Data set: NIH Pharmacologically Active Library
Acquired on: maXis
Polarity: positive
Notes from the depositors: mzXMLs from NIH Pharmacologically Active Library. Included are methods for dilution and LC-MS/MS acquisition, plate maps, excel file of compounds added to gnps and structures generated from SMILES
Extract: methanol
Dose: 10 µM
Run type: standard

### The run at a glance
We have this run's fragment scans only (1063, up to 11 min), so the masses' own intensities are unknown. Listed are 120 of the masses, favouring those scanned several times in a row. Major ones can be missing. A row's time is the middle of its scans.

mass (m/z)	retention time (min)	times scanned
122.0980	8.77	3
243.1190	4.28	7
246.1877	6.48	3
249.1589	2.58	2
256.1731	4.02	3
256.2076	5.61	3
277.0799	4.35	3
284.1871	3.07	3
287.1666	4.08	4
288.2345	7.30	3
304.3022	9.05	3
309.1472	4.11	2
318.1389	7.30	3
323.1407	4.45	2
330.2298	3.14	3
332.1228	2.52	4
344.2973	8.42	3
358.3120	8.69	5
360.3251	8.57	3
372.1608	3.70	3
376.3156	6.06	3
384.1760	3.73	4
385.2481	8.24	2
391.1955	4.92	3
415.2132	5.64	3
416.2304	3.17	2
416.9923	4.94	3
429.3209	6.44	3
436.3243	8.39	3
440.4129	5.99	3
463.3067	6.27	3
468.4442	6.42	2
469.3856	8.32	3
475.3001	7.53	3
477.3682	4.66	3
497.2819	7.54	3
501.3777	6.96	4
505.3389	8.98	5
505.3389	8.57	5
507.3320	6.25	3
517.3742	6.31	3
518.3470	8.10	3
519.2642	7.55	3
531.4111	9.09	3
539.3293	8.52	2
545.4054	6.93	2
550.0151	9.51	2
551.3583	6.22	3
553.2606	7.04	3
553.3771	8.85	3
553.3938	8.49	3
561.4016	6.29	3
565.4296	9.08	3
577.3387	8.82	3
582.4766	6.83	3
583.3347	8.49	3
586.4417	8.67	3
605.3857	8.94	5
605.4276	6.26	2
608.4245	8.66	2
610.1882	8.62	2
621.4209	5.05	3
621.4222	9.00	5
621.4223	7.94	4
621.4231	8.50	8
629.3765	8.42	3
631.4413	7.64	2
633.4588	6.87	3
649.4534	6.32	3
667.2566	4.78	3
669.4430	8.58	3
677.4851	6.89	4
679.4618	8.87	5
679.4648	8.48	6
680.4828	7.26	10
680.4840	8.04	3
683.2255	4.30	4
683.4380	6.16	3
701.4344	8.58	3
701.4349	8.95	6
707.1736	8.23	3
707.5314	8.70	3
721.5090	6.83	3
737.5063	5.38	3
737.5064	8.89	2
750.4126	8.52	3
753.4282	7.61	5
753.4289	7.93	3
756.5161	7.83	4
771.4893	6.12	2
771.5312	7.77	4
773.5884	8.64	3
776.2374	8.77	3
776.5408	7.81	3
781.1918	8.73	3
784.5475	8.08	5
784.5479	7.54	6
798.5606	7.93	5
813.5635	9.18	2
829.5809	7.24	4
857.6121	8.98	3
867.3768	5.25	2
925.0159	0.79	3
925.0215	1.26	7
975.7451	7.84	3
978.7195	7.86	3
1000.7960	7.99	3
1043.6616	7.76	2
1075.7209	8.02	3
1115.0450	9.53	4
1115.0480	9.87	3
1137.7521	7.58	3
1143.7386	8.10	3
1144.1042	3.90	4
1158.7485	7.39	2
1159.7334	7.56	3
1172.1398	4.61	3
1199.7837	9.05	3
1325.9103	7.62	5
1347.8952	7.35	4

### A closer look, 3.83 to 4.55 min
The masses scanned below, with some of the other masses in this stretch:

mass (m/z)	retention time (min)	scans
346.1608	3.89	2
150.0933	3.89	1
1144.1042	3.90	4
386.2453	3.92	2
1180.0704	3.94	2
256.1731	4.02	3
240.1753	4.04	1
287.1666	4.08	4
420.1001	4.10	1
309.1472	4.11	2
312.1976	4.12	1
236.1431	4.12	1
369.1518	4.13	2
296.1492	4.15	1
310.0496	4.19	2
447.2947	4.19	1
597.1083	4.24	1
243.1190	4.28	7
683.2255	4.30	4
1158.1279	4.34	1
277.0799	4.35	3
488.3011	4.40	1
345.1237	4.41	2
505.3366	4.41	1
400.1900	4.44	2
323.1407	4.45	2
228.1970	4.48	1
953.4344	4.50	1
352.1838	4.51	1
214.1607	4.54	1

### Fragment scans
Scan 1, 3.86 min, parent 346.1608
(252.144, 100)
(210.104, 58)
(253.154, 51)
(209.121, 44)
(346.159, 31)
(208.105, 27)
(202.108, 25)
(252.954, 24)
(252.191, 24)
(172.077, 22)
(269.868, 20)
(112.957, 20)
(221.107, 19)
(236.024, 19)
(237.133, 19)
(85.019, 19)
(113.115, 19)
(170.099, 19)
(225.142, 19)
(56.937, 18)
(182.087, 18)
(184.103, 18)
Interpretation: Tentatively CCS(=O)(=O)Nc1cccc(C(=C2CCCCC2)c2c[nH]cn2)c1 (C18H23N3O2S, [M+H]+). (p = 0.60).
Peak assignments: 346.159 precursor; 252.144 C14H22NOS+ (loss of C4H2N2O); 225.142 C12H21N2S+ (loss of C6H3NO2); 221.107 C15H13N2+; 170.099 C9H16NS+ (loss of C9H8N2O2)
Structure candidates for C18H23N3O2S [M+H]+, most likely first: 60% CCS(=O)(=O)Nc1cccc(C(=C2CCCCC2)c2c[nH]cn2)c1; 40% not listed

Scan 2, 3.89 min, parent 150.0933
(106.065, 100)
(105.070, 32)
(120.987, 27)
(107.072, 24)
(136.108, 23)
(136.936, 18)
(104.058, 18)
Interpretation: Likely formula C9H11NO ([M+H]+, ion C9H12NO+). (p = 0.74).
Peak assignments: 106.065 C7H8N+ (loss of C2H4O); 105.070 C8H9+ (loss of CH3NO)
Structure candidates for C9H11NO [M+H]+, most likely first: 30% N-(2,4-Dimethylphenyl)formamide, Cc1ccc(NC=O)c(C)c1; 70% not listed

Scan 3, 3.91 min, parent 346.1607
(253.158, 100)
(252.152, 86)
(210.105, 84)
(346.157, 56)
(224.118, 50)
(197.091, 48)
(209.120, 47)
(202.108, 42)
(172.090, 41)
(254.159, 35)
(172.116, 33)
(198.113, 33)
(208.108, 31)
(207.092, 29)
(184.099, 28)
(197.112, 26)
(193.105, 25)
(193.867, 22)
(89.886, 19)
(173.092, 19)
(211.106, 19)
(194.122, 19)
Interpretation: [M+H]+ of C18H23N3O2S, probably CCS(=O)(=O)Nc1cccc(C(=C2CCCCC2)c2c[nH]cn2)c1. (p = 0.83).
Peak assignments: 346.157 precursor; 224.118 C14H14N3+ (loss of C4H10O2S); 210.105 C10H16N3S+ (loss of C8H8O2); 208.108 C10H14N3O2+ (loss of C8H10S); 207.092 C14H11N2+; 197.112 C10H17N2S+ (loss of C8H7NO2); 193.105 C12H17S+ (loss of C6H7N3O2); 172.116 C9H18NS+ (loss of C9H6N2O2); 172.090 C7H14N3S+ (loss of C11H10O2)
Structure candidates for C18H23N3O2S [M+H]+, most likely first: 83% CCS(=O)(=O)Nc1cccc(C(=C2CCCCC2)c2c[nH]cn2)c1; 17% not listed

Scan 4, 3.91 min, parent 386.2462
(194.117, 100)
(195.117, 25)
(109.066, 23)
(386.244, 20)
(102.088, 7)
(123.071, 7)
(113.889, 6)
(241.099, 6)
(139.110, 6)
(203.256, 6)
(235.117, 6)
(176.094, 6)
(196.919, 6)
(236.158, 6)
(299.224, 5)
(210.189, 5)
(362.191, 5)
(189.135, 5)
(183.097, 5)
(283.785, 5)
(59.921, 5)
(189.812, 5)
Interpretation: [M+H]+ of C22H31N3O3, probably COc1ccccc1N1CCN(CCN2C(=O)CC3(CCCC3)CC2=O)CC1. (p = 0.83). Class: Diazinanes.
Peak assignments: 386.244 precursor; 241.099 C14H13N2O2+ (loss of C8H19NO); 195.117 C15H15+ (loss of C7H17N3O3); 194.117 C11H16NO2+ (*CCN1C(=O)CC2(CCCC2)CC1=O); 139.110 C9H15O+; 109.066 C7H9O+ (*c1ccccc1OC)
Structure candidates for C22H31N3O3 [M+H]+, most likely first: 83% COc1ccccc1N1CCN(CCN2C(=O)CC3(CCCC3)CC2=O)CC1; 17% not listed

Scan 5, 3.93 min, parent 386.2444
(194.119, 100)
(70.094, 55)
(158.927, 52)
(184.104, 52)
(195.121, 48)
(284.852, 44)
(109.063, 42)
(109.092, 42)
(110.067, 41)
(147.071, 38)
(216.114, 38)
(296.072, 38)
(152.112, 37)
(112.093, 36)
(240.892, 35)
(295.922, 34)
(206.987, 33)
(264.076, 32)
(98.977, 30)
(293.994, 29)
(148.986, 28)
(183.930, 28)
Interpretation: [M+H]+ of C22H31N3O3, probably COc1ccccc1N1CCN(CCN2C(=O)CC3(CCCC3)CC2=O)CC1. Much of the strong signal is not assigned to this ion.

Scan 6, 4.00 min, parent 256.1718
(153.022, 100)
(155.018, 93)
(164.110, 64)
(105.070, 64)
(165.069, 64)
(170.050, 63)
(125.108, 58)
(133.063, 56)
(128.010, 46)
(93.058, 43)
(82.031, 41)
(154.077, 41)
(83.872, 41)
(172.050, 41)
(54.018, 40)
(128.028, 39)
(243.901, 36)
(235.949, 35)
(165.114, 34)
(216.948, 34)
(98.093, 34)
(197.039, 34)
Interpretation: Ion formula probably C17H22NO+. A better scan would help confirm this. Much of the strong signal is not assigned to this ion.

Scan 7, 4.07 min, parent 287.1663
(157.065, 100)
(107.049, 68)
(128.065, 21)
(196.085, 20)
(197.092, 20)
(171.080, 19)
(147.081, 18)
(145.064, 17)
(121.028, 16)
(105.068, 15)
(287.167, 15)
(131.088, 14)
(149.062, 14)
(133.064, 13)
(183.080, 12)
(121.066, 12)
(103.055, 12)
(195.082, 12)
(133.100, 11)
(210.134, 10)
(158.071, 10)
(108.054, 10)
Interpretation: Ion formula probably C18H23O3+. (p = 0.83).
Peak assignments: 183.080 C13H11O+ (loss of C5H12O2); 171.080 C12H11O+ (loss of C6H12O2); 157.065 C11H9O+ (loss of C7H14O2); 147.081 C10H11O+ (loss of C8H12O2); 145.064 C10H9O+ (loss of C8H14O2); 133.100 C10H13+ (loss of C8H10O3); 133.064 C9H9O+ (loss of C9H14O2); 121.066 C8H9O+ (loss of C10H14O2); 121.028 C7H5O2+ (loss of C11H18O); 107.049 C7H7O+ (loss of C11H16O2); 105.068 C8H9+ (loss of C10H14O3); 103.055 C8H7+ (loss of C10H16O3)

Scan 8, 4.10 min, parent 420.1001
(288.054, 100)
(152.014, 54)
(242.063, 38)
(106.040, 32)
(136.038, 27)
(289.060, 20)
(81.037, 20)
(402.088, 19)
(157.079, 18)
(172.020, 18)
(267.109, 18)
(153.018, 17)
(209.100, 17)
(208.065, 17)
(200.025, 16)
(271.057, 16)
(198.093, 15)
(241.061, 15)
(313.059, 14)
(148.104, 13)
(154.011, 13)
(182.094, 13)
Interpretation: [M+H]+ of C17H17N5O6S, probably O=[N+]([O-])c1ccc(CSc2ncnc3c2ncn3C2OC(CO)C(O)C2O)cc1. (p = 0.79).
Peak assignments: 402.088 C17H16N5O5S+ (loss of H2O); 288.054 C12H10N5O2S+ (*n1cnc2c(SCc3ccc([N+](=O)[O-])cc3)ncnc21); 172.020 C10H6NS+; 157.079 C7H13N2S+; 136.038 C7H6NO2+ (*Cc1ccc([N+](=O)[O-])cc1); 106.040 C5H4N3+
Structure candidates for C17H17N5O6S [M+H]+, most likely first: 79% O=[N+]([O-])c1ccc(CSc2ncnc3c2ncn3C2OC(CO)C(O)C2O)cc1; 4% O=[N+]([O-])c1ccc(CSc2ncnc3c2ncn3C2(O)COC(CO)C2O)cc1; 4% O=[N+]([O-])c1ccc(CC23N=CN(C4OC(CO)C(O)C4O)C2=NC=NC3=S)cc1; 13% not listed

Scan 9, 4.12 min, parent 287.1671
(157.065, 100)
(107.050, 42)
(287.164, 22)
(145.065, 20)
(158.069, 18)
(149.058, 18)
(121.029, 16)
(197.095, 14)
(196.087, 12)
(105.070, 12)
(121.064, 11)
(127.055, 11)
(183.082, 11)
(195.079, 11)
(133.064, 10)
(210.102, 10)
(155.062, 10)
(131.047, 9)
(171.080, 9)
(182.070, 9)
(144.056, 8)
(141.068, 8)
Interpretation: Tentatively CC12CCC3c4ccc(O)cc4C(=O)CC3C1CCC2O (C18H22O3, [M+H]+). (p = 0.51). Class: Steroids and steroid derivatives.
Peak assignments: 287.164 precursor; 197.095 C14H13O+ (loss of C4H10O2); 183.082 C13H11O+ (loss of C5H12O2); 171.080 C12H11O+ (loss of C6H12O2); 157.065 C11H9O+ (loss of C7H14O2); 149.058 C9H9O2+ (loss of C9H14O); 145.065 C10H9O+ (loss of C8H14O2); 141.068 C11H9+ (loss of C7H14O3); 133.064 C9H9O+ (loss of C9H14O2); 131.047 C9H7O+ (loss of C9H16O2); 127.055 C10H7+ (loss of C8H16O3); 121.064 C8H9O+ (loss of C10H14O2); 121.029 C7H5O2+ (loss of C11H18O); 107.050 C7H7O+ (loss of C11H16O2); 105.070 C8H9+ (loss of C10H14O3)
Structure candidates for C18H22O3 [M+H]+, most likely first: 51% CC12CCC3c4ccc(O)cc4C(=O)CC3C1CCC2O; 49% not listed

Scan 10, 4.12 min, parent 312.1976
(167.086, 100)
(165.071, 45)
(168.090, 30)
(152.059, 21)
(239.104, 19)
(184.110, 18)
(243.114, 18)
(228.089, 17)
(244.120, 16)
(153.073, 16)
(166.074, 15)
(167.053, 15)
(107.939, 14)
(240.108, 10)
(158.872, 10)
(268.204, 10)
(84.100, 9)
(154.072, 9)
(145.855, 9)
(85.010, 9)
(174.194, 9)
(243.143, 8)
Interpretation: Tentatively Adiphenine, CCN(CC)CCOC(=O)C(c1ccccc1)c1ccccc1 (C20H25NO2, [M+H]+). (p = 0.58). Class: Benzene and substituted derivatives.
Peak assignments: 268.204 C19H26N+ (loss of CO2); 239.104 C16H15O2+ (loss of C4H11N); 184.110 C13H14N+ (loss of C7H12O2); 167.086 C13H11+ (loss of C7H15NO2); 165.071 C13H9+ (loss of C7H17NO2)
Structure candidates for C20H25NO2 [M+H]+, most likely first: 58% Adiphenine, CCN(CC)CCOC(=O)C(c1ccccc1)c1ccccc1; 42% not listed

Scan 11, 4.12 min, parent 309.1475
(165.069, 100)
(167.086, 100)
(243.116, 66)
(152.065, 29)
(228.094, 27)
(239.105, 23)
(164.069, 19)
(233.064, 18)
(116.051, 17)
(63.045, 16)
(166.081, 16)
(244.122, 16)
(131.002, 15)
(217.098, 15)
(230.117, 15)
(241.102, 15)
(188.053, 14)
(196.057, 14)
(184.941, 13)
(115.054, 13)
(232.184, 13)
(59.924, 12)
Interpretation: Comes out with scan 9, and together they fit one molecule, C18H22O3, as [M+H]+ there and [M+Na]+ here. That would make the ion C18H22NaO3+.
Peak assignments: 167.086 C13H11+ (loss of C5H11NaO3); 115.054 C9H7+ (loss of C9H15NaO3); 63.045 C2H7O2+

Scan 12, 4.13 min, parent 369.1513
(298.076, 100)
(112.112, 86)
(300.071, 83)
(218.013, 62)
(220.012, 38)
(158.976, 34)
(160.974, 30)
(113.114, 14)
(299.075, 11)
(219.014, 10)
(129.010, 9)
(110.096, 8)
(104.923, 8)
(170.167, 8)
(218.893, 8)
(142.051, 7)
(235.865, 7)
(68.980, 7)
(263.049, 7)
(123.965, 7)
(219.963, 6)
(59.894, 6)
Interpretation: [M+H]+ of C19H26Cl2N2O, probably CN(C(=O)Cc1ccc(Cl)c(Cl)c1)C1CCCCC1N1CCCC1. (p = 0.88). Class: Benzene and substituted derivatives.
Peak assignments: 298.076 C15H18Cl2NO+ (*C1CCCCC1N(C)C(=O)Cc1ccc(Cl)c(Cl)c1); 218.013 C9H10Cl2NO+ (*N(C)C(=O)Cc1ccc(Cl)c(Cl)c1); 158.976 C7H5Cl2+ (*Cc1ccc(Cl)c(Cl)c1); 129.010 C6H6ClO+; 112.112 C7H14N+; 110.096 C7H12N+
Structure candidates for C19H26Cl2N2O [M+H]+, most likely first: 88% CN(C(=O)Cc1ccc(Cl)c(Cl)c1)C1CCCCC1N1CCCC1; 12% not listed

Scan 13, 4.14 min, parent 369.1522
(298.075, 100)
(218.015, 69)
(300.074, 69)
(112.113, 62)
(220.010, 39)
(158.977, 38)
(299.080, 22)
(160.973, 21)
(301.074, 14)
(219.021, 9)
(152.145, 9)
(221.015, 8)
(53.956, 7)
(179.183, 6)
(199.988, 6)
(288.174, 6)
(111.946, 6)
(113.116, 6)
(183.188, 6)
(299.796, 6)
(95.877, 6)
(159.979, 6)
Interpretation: [M+H]+ of C19H26Cl2N2O, probably CN(C(=O)Cc1ccc(Cl)c(Cl)c1)C1CCCCC1N1CCCC1. (p = 0.89). Class: Benzene and substituted derivatives.
Peak assignments: 298.075 C15H18Cl2NO+ (*C1CCCCC1N(C)C(=O)Cc1ccc(Cl)c(Cl)c1); 218.015 C9H10Cl2NO+ (*N(C)C(=O)Cc1ccc(Cl)c(Cl)c1); 158.977 C7H5Cl2+ (*Cc1ccc(Cl)c(Cl)c1); 152.145 C10H18N+ (*C1CCCCC1N1CCCC1); 112.113 C7H14N+
Structure candidates for C19H26Cl2N2O [M+H]+, most likely first: 89% CN(C(=O)Cc1ccc(Cl)c(Cl)c1)C1CCCCC1N1CCCC1; 11% not listed

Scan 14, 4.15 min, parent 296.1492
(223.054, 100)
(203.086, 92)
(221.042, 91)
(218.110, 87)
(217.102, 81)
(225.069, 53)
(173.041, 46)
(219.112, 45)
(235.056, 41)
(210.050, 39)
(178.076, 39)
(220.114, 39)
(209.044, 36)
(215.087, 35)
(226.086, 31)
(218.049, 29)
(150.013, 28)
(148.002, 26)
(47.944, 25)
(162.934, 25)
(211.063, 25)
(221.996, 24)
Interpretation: Ion formula probably C19H22NS+. Much of the strong signal is not assigned to this ion.

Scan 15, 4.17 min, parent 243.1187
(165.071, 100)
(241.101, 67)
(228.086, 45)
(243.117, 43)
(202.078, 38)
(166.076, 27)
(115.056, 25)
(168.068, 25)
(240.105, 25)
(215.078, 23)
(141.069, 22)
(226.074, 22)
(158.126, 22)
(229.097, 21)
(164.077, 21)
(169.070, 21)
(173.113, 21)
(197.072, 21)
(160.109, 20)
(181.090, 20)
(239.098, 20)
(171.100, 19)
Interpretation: Ion formula probably C19H15+. A better scan would help confirm this. Much of the strong signal is not assigned to this ion.

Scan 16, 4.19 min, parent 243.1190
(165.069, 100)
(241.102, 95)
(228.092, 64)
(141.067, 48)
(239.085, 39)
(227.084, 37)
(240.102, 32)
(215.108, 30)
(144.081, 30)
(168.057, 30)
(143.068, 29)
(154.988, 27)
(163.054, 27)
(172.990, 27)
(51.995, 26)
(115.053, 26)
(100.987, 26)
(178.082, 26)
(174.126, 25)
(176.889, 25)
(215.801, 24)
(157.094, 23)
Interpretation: Ion formula probably C19H15+. A better scan would help confirm this. Much of the strong signal is not assigned to this ion.

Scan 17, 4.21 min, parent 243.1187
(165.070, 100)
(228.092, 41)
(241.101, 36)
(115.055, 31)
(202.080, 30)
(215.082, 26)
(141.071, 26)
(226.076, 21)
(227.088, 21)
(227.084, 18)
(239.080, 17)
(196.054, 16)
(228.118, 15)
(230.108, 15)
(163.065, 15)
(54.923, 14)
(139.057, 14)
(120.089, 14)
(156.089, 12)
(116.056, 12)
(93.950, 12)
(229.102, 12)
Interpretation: Ion formula probably C19H15+.

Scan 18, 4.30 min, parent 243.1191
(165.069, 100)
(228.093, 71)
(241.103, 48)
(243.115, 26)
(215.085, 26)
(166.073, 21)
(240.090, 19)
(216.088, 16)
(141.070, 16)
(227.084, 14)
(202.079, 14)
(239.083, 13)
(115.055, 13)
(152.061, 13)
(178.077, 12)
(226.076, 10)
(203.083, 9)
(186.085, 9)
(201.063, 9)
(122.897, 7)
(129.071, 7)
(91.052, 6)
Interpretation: Ion formula probably C19H15+. (p = 0.68).
Peak assignments: 243.115 precursor; 227.084 C18H11+ (loss of CH4); 215.085 C17H11+ (loss of C2H4); 203.083 C16H11+ (loss of C3H4); 165.069 C13H9+ (loss of C6H6); 141.070 C11H9+ (loss of C8H6); 129.071 C10H9+ (loss of C9H6); 115.055 C9H7+ (loss of C10H8)

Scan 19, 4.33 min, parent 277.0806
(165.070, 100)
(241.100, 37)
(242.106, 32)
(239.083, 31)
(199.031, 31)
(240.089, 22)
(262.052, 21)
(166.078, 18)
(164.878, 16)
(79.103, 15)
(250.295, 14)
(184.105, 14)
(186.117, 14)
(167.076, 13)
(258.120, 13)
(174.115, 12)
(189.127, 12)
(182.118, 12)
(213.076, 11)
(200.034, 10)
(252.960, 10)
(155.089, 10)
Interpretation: Ion formula probably C19H14Cl+. Much of the strong signal is not assigned to this ion.

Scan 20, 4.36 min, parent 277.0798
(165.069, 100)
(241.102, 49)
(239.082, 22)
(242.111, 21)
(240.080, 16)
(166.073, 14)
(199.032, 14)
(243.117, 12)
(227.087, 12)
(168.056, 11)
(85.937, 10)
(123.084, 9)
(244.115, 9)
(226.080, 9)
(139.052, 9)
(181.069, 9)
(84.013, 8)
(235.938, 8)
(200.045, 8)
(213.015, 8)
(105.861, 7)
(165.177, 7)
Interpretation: Ion formula probably C11H12F3N2O3+. A better scan would help confirm this. (p = 0.84).
Peak assignments: 239.082 C11H12FN2O3+ (loss of F2); 213.015 C10H4F3O2+; 199.032 C5H6F3N2O3+ (loss of C6H6); 165.069 C10H10FO+ (loss of CH2F2N2O2); 139.052 C3H8FN2O3+ (loss of C8H4F2)
Structure candidates for C11H11F3N2O3 [M+H]+, most likely first: 19% Flutamide, CC(C)C(=O)Nc1ccc([N+](=O)[O-])c(C(F)(F)F)c1; 81% not listed

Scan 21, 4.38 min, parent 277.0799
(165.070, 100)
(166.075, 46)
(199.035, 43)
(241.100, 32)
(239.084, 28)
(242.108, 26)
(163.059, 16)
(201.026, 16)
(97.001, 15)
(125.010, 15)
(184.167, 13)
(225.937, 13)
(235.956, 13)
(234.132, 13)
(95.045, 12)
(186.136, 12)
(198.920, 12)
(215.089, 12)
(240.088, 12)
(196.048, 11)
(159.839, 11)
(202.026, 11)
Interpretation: Ion formula probably C11H12F3N2O3+. (p = 0.86).
Peak assignments: 239.084 C11H12FN2O3+ (loss of F2); 201.026 C8H4F3N2O+ (loss of C3H8O2); 199.035 C10H6F3O+ (loss of CH6N2O2)
Structure candidates for C11H11F3N2O3 [M+H]+, most likely first: 26% Flutamide, CC(C)C(=O)Nc1ccc([N+](=O)[O-])c(C(F)(F)F)c1; 74% not listed

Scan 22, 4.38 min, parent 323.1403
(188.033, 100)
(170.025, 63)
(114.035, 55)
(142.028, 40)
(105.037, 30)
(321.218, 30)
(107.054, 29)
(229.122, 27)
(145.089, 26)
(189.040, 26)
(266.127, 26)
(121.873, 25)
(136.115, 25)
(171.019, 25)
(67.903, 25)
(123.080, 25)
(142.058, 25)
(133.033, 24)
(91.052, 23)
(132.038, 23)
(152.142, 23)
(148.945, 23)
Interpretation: Tentatively Tyrphostin ag 555, N#CC(=Cc1ccc(O)c(O)c1)C(=O)NCCCc1ccccc1 (C19H18N2O3, [M+H]+). Much of the strong signal is not assigned to this ion.

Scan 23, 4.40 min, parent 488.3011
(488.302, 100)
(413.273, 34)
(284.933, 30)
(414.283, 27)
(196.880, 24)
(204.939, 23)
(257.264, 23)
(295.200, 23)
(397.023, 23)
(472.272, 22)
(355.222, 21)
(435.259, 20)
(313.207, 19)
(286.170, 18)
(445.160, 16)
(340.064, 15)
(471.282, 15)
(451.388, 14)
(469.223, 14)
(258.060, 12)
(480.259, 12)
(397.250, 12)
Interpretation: Ion formula probably C26H43NNaO6+. A better scan would help confirm this.

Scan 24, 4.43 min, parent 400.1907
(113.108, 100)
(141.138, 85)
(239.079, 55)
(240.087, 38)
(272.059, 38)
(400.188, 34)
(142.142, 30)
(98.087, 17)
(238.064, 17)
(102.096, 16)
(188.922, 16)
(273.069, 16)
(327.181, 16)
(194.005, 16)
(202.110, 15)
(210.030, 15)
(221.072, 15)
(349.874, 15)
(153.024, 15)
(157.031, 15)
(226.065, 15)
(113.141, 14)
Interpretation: Tentatively thiethylperazine, CCSc1ccc2c(c1)N(CCCN1CCN(C)CC1)c1ccccc1S2 (C22H29N3S2, [M+H]+). (p = 0.58). Class: Benzothiazines.
Peak assignments: 400.188 precursor; 240.087 C12H18NS2+ (loss of C10H12N2); 141.138 C8H17N2+; 113.108 C6H13N2+
Structure candidates for C22H29N3S2 [M+H]+, most likely first: 58% thiethylperazine, CCSc1ccc2c(c1)N(CCCN1CCN(C)CC1)c1ccccc1S2; 4% CN1CCN(CCCN2c3ccccc3Sc3cc(CCS)ccc32)CC1; 38% not listed

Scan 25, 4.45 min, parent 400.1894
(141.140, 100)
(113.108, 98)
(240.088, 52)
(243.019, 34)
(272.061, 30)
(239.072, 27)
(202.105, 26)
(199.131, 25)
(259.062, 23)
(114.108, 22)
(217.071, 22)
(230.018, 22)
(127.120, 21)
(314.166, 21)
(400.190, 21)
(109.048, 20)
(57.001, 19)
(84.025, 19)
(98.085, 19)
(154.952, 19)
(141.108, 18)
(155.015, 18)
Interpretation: Tentatively thiethylperazine, CCSc1ccc2c(c1)N(CCCN1CCN(C)CC1)c1ccccc1S2 (C22H29N3S2, [M+H]+). (p = 0.58). Class: Benzothiazines.
Peak assignments: 400.190 precursor; 314.166 C18H24N3S+ (loss of C4H6S); 259.062 C15H15S2+ (loss of C7H15N3); 240.088 C12H18NS2+ (loss of C10H12N2); 141.140 C8H17N2+; 113.108 C6H13N2+
Structure candidates for C22H29N3S2 [M+H]+, most likely first: 58% thiethylperazine, CCSc1ccc2c(c1)N(CCCN1CCN(C)CC1)c1ccccc1S2; 5% CN1CCN(CCCN2c3ccccc3Sc3cc(CCS)ccc32)CC1; 37% not listed

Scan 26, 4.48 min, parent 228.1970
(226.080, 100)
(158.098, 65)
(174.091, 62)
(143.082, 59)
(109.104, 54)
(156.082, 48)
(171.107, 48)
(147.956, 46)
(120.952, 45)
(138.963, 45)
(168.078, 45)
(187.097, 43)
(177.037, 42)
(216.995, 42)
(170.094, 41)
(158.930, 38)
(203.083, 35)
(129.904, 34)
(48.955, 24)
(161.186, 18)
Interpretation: Ion formula probably C13H26NO2+. A better scan would help confirm this. Much of the strong signal is not assigned to this ion.

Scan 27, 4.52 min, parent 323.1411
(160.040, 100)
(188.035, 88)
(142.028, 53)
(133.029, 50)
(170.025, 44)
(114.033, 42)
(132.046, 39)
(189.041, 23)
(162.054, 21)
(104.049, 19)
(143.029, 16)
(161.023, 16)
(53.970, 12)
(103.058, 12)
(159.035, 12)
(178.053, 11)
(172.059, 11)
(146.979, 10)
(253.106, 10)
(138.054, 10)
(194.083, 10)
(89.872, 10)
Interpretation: [M+H]+ of C19H18N2O3, probably Tyrphostin ag 555, N#CC(=Cc1ccc(O)c(O)c1)C(=O)NCCCc1ccccc1. (p = 0.76). Class: Cinnamic acids and derivatives.
Peak assignments: 188.035 C10H6NO3+ (*C(=O)C(C#N)=Cc1ccc(O)c(O)c1); 162.054 C9H8NO2+ (*C(C#N)=Cc1ccc(O)c(O)c1); 161.023 C9H5O3+ (loss of C10H14N2); 160.040 C9H6NO2+ (*C(C#N)=Cc1ccc(O)c(O)c1); 138.054 C7H8NO2+ (loss of C12H11NO); 133.029 C8H5O2+ (loss of C11H14N2O); 104.049 C7H6N+
Structure candidates for C19H18N2O3 [M+H]+, most likely first: 76% Tyrphostin ag 555, N#CC(=Cc1ccc(O)c(O)c1)C(=O)NCCCc1ccccc1; 9% CCCc1ccc(NC(=O)C(C#N)=Cc2ccc(O)c(O)c2)cc1; 15% not listed

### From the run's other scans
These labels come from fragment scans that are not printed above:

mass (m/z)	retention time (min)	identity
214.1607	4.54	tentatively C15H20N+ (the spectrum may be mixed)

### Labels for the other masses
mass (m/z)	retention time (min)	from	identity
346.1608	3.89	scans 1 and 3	likely CCS(=O)(=O)Nc1cccc(C(=C2CCCCC2)c2c[nH]cn2)c1, C18H23N3O2S [M+H]+
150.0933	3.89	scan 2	probably C9H11NO [M+H]+
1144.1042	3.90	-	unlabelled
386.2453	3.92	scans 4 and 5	likely COc1ccccc1N1CCN(CCN2C(=O)CC3(CCCC3)CC2=O)CC1, C22H31N3O3 [M+H]+
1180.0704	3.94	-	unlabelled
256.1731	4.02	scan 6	tentatively C17H22NO+ (the spectrum may be mixed)
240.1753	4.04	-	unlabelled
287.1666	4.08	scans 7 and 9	tentatively CC12CCC3c4ccc(O)cc4C(=O)CC3C1CCC2O, C18H22O3 [M+H]+
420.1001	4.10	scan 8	likely O=[N+]([O-])c1ccc(CSc2ncnc3c2ncn3C2OC(CO)C(O)C2O)cc1, C17H17N5O6S [M+H]+
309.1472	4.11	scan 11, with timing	probably [M+Na]+ of the molecule that gives 287.1666 (tentatively CC12CCC3c4ccc(O)cc4C(=O)CC3C1CCC2O)
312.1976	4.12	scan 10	tentatively Adiphenine, C20H25NO2 [M+H]+
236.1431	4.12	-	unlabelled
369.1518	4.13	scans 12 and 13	likely CN(C(=O)Cc1ccc(Cl)c(Cl)c1)C1CCCCC1N1CCCC1, C19H26Cl2N2O [M+H]+
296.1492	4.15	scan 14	tentatively C19H22NS+ (the spectrum may be mixed)
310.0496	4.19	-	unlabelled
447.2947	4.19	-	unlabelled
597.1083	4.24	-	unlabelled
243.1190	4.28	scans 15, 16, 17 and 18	tentatively C19H15+ (the spectrum may be mixed)
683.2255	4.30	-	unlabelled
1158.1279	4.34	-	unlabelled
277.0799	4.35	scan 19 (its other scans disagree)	tentatively C19H14Cl+ (the spectrum may be mixed)
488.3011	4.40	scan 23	tentatively C26H43NNaO6+
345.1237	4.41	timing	probably [M+Na]+ of the molecule that gives 323.1407 (likely Tyrphostin ag 555)
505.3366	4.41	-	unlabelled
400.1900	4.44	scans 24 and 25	tentatively thiethylperazine, C22H29N3S2 [M+H]+
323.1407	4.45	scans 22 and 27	likely Tyrphostin ag 555, C19H18N2O3 [M+H]+
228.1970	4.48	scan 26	tentatively C13H26NO2+ (the spectrum may be mixed)
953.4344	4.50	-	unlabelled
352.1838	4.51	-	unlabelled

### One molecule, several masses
- At 4.08 min, 2 masses probably come from one molecule, tentatively CC12CCC3c4ccc(O)cc4C(=O)CC3C1CCC2O (C18H22O3): 287.1666 [M+H]+ and 309.1472 [M+Na]+.
- At 4.45 min, 2 masses probably come from one molecule, likely Tyrphostin ag 555 (C19H18N2O3): 323.1407 [M+H]+ and 345.1237 [M+Na]+.